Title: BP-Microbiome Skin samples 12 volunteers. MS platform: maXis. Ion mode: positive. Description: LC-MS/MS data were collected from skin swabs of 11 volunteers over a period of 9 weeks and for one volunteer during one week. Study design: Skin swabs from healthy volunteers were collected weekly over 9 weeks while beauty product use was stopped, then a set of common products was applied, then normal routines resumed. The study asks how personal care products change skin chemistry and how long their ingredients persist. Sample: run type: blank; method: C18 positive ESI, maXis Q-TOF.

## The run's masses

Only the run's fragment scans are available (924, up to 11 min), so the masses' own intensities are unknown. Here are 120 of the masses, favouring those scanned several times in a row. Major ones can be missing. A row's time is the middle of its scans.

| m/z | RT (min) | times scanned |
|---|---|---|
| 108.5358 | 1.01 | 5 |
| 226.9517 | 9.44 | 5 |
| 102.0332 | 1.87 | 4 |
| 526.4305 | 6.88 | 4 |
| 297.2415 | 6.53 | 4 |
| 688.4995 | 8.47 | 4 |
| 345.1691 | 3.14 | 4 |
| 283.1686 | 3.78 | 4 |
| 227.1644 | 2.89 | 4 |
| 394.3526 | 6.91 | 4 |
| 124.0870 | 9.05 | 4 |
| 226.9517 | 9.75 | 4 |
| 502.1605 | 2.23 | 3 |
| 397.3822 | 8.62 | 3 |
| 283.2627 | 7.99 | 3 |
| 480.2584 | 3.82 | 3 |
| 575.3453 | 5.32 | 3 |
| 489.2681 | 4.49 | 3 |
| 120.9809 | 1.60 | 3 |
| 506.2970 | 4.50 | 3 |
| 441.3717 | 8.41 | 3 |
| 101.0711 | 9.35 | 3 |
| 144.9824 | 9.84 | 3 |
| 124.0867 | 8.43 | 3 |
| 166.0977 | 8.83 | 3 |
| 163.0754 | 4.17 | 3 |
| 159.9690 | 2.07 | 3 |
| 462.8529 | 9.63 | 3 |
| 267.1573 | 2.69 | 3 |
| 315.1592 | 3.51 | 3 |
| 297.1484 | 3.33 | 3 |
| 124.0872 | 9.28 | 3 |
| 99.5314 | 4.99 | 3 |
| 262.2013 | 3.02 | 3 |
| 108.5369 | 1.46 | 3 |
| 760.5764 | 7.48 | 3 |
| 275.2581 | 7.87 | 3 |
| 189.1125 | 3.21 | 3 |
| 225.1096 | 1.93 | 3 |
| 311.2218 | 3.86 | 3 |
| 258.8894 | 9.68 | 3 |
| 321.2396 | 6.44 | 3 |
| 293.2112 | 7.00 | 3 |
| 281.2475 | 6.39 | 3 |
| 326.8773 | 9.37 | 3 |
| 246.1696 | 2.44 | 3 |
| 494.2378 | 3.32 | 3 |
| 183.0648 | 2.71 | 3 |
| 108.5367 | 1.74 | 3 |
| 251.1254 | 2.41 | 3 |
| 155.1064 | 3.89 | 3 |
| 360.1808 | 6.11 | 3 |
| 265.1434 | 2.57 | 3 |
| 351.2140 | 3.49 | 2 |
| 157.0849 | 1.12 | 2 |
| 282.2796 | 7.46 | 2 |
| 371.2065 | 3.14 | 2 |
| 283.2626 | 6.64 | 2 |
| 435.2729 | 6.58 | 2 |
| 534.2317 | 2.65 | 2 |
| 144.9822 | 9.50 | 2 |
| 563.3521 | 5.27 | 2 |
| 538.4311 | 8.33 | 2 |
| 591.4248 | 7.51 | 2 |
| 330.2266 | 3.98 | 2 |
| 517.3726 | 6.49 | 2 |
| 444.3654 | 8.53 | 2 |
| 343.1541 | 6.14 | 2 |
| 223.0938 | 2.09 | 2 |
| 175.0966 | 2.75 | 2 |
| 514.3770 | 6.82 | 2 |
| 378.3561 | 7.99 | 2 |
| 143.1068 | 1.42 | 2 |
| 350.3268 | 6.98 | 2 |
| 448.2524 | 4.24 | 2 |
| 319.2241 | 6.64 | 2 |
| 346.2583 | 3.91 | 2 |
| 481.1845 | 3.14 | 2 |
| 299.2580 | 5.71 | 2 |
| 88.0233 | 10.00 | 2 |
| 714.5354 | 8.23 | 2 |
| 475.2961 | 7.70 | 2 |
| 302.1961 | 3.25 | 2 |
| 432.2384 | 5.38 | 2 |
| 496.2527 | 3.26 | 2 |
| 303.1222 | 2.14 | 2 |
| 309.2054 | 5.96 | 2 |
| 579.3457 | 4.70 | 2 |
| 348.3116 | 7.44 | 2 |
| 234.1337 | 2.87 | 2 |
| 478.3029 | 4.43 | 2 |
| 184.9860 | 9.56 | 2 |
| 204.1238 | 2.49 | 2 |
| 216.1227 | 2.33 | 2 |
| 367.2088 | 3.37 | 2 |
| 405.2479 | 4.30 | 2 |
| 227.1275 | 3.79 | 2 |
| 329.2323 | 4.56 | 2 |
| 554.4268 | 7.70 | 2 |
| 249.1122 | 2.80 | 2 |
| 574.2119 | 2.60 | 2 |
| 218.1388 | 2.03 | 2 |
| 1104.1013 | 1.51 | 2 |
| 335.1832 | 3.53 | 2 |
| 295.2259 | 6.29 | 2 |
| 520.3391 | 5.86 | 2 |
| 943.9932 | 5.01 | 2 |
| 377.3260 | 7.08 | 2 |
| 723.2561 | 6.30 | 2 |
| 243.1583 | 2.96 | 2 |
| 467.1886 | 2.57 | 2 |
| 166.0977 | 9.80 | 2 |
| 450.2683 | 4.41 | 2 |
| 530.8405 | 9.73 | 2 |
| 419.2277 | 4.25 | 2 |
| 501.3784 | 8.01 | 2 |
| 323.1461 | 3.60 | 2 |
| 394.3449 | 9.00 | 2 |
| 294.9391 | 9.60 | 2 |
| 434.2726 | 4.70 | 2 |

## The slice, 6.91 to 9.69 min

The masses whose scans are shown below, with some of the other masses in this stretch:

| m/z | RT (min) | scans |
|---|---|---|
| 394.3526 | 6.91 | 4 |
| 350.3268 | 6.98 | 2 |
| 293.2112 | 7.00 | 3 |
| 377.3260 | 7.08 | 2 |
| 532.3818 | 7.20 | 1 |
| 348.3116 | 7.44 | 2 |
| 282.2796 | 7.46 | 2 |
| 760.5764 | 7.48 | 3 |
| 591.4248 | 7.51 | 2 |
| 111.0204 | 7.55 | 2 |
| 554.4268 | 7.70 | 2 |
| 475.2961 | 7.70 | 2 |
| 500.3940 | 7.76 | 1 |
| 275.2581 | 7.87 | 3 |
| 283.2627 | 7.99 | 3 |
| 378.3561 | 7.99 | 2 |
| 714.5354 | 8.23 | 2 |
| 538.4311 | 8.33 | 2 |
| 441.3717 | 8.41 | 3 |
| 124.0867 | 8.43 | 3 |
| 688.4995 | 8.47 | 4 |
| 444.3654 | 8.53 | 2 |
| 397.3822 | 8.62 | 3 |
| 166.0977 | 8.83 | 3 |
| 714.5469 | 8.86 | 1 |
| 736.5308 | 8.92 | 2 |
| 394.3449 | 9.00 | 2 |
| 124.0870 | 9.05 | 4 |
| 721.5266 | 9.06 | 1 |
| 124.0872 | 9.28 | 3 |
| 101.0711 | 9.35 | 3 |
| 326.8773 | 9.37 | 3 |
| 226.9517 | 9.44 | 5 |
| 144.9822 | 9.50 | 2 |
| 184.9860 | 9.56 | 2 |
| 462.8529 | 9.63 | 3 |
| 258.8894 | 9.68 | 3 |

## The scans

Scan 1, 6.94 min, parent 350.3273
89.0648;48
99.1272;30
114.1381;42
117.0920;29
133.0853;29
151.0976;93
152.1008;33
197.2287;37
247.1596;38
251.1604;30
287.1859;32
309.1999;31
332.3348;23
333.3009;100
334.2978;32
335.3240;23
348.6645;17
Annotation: Best ion formula, uncertain: C19H44NO4+.

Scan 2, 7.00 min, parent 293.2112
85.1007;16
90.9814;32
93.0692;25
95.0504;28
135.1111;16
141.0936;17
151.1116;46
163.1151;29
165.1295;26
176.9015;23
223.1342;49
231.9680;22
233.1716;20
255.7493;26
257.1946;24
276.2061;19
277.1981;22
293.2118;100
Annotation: Best ion formula, uncertain: C18H29O3+. This scan alone may not settle the call.

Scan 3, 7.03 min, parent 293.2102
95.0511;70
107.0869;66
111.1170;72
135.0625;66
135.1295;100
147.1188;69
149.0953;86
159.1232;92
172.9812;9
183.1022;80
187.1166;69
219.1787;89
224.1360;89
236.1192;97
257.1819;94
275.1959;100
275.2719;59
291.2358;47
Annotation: Small ions: 111.1170 C8H15+, 107.0869 C8H11+. No confident formula. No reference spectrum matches.

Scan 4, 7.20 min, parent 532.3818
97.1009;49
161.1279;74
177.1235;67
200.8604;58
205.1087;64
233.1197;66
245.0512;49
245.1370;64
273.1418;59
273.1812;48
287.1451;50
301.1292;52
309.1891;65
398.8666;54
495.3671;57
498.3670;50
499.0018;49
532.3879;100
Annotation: Best ion formula, uncertain: C26H55NNaO8+. This ion alone may not settle the call.

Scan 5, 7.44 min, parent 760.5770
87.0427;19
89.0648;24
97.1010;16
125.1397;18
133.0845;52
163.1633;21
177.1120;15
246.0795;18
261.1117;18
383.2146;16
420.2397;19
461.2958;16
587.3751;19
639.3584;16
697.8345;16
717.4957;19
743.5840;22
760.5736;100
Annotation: Best ion formula, uncertain: C38H82NO13+. This scan alone may not settle the call.

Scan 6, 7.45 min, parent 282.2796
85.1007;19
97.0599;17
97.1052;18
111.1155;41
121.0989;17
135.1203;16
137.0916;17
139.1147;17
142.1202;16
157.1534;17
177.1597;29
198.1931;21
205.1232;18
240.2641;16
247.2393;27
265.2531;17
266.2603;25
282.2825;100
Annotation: Mass differences fit NH3 to 265.2531. Small ions: 111.1155 C8H15+, 85.1007 C6H13+. No confident formula. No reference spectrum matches.

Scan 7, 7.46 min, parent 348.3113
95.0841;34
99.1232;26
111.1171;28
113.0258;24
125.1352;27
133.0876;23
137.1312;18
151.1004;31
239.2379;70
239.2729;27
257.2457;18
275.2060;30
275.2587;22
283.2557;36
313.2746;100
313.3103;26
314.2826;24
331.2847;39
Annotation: Likely formula C19H38O4 ([M+NH4]+, ion C19H42NO4+). (p = 0.96).
Peaks:
95.0841 C7H11+
111.1171 C8H15+
137.1312 C10H17+
239.2379 C16H31O+
239.2729 C17H35+
257.2457 C16H33O2+ (C3H9NO2 lost)
275.2587 C16H35O3+ (C3H7NO lost)
313.2746 C19H37O3+ (H2O + NH3 lost)
331.2847 C19H39O4+ (NH3 lost)
Chance of each structure for C19H38O4 [M+NH4]+:
32% 3-[(E)-5-hydroxyhexadec-6-enoxy]propane-1,2-diol, CCCCCCCCCC=CC(O)CCCCOCC(O)CO
68% not listed

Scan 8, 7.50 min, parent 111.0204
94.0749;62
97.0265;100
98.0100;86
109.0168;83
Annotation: Best ion formula, uncertain: C2H8O3P+. This scan alone may not settle the call. Much of the strong signal is not assigned to this ion.

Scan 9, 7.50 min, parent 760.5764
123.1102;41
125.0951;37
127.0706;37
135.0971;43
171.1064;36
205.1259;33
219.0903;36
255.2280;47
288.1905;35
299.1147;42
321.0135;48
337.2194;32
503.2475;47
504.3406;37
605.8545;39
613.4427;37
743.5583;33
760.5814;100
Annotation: Best ion formula, uncertain: C38H82NO13+. This scan alone may not settle the call. Much of the strong signal is not assigned to this ion.

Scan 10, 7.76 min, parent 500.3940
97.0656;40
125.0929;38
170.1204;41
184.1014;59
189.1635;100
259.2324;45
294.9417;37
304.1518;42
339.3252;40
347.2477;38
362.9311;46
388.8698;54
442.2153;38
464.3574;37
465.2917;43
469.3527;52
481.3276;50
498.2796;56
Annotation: Mass differences fit CH5N to 469.3527. Small ions: 97.0656 C6H9O+. No confident formula. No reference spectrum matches.

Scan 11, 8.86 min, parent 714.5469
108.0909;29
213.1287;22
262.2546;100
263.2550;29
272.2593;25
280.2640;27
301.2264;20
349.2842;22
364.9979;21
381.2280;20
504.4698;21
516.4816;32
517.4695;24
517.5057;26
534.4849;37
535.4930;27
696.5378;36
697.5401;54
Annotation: A weak lead: HexCer 34:2;O3, C40H75NO9, [M+H]+. (p = 0.57).
Peaks:
213.1287 C15H17O+
262.2546 C18H32N+
272.2593 C16H34NO2+
280.2640 C18H34NO+
381.2280 C21H33O6+
516.4816 C34H62NO2+
534.4849 C34H64NO3+
696.5378 C40H74NO8+ (H2O lost)

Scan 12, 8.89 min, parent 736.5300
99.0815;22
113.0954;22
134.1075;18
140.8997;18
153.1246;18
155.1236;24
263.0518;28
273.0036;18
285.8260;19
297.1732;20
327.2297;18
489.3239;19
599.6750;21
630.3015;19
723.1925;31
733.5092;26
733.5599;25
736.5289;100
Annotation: Comes out with scan 11, and the two masses fit one molecule, C40H75NO9, as [M+H]+ there and [M+Na]+ here. That would make the ion C40H75NNaO9+.

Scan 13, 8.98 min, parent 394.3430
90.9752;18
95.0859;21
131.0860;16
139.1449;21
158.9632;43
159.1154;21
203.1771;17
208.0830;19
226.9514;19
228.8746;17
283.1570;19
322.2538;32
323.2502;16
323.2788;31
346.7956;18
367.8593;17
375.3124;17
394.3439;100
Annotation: Small ions: 131.0860 C10H11+, 95.0859 C7H11+. No confident formula. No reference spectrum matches.

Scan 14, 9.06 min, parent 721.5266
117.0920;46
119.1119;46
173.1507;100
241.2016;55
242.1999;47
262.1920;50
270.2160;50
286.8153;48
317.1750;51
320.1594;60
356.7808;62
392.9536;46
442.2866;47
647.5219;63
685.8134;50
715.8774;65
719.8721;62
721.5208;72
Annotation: Best ion formula, uncertain: C40H74NaO9+. This ion alone may not settle the call. Much of the strong signal is not assigned to this ion.

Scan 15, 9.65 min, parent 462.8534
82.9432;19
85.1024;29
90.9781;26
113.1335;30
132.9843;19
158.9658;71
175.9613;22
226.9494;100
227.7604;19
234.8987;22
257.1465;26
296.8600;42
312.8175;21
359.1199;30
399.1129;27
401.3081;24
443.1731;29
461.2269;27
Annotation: Small ions: 113.1335 C8H17+, 85.1024 C6H13+. No confident formula. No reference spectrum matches.

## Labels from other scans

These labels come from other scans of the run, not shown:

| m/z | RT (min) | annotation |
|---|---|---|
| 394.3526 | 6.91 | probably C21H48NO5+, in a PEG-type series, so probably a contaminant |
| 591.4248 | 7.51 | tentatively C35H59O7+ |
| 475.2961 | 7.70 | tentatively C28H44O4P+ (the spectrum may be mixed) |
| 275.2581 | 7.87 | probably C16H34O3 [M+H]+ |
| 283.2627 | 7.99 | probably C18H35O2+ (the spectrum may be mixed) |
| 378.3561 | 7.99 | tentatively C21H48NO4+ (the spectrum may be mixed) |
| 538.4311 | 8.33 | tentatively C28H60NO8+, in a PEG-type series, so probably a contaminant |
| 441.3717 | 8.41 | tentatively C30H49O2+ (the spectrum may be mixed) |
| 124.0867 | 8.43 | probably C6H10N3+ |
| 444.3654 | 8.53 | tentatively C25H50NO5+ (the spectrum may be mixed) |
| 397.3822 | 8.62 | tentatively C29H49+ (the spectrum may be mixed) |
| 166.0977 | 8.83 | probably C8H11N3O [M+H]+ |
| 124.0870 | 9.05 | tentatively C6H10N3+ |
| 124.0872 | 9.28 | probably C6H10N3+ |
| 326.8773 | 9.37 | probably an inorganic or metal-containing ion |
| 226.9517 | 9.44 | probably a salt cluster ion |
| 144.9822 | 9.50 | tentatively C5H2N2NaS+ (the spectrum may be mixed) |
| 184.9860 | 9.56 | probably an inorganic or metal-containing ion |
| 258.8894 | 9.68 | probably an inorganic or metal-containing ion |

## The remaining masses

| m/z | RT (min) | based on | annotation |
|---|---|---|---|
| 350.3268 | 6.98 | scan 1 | tentatively C19H44NO4+, in a PEG-type series, so probably a contaminant |
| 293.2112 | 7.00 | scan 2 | tentatively C18H29O3+ |
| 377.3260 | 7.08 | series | probably an ethoxylated polymer, one of a series with steps of C2H4O |
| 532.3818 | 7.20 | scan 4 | tentatively C26H55NNaO8+ |
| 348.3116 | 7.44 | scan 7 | probably C19H38O4 [M+NH4]+ |
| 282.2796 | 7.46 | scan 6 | no label |
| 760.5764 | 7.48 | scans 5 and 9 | tentatively C38H82NO13+ |
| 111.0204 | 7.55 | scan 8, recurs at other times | tentatively C2H8O3P+ (the spectrum may be mixed) (perhaps background, or a peak's tail) |
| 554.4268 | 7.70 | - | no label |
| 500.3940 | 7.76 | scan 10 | no label |
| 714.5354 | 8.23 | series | probably an ethoxylated polymer, one of a series with steps of C2H4O |
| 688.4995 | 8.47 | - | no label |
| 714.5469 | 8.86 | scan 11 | tentatively HexCer 34:2;O3, C40H75NO9 [M+H]+ |
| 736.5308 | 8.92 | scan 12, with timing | probably [M+Na]+ of the molecule that gives 714.5469 (tentatively HexCer 34:2;O3) |
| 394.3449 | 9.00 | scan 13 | no label |
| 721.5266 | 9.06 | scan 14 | tentatively C40H74NaO9+ (the spectrum may be mixed) |
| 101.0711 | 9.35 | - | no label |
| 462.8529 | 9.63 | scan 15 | no label |

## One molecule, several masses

- At 8.86 min, 2 masses probably come from one molecule, tentatively HexCer 34:2;O3 (C40H75NO9): 714.5469 [M+H]+ and 736.5308 [M+Na]+.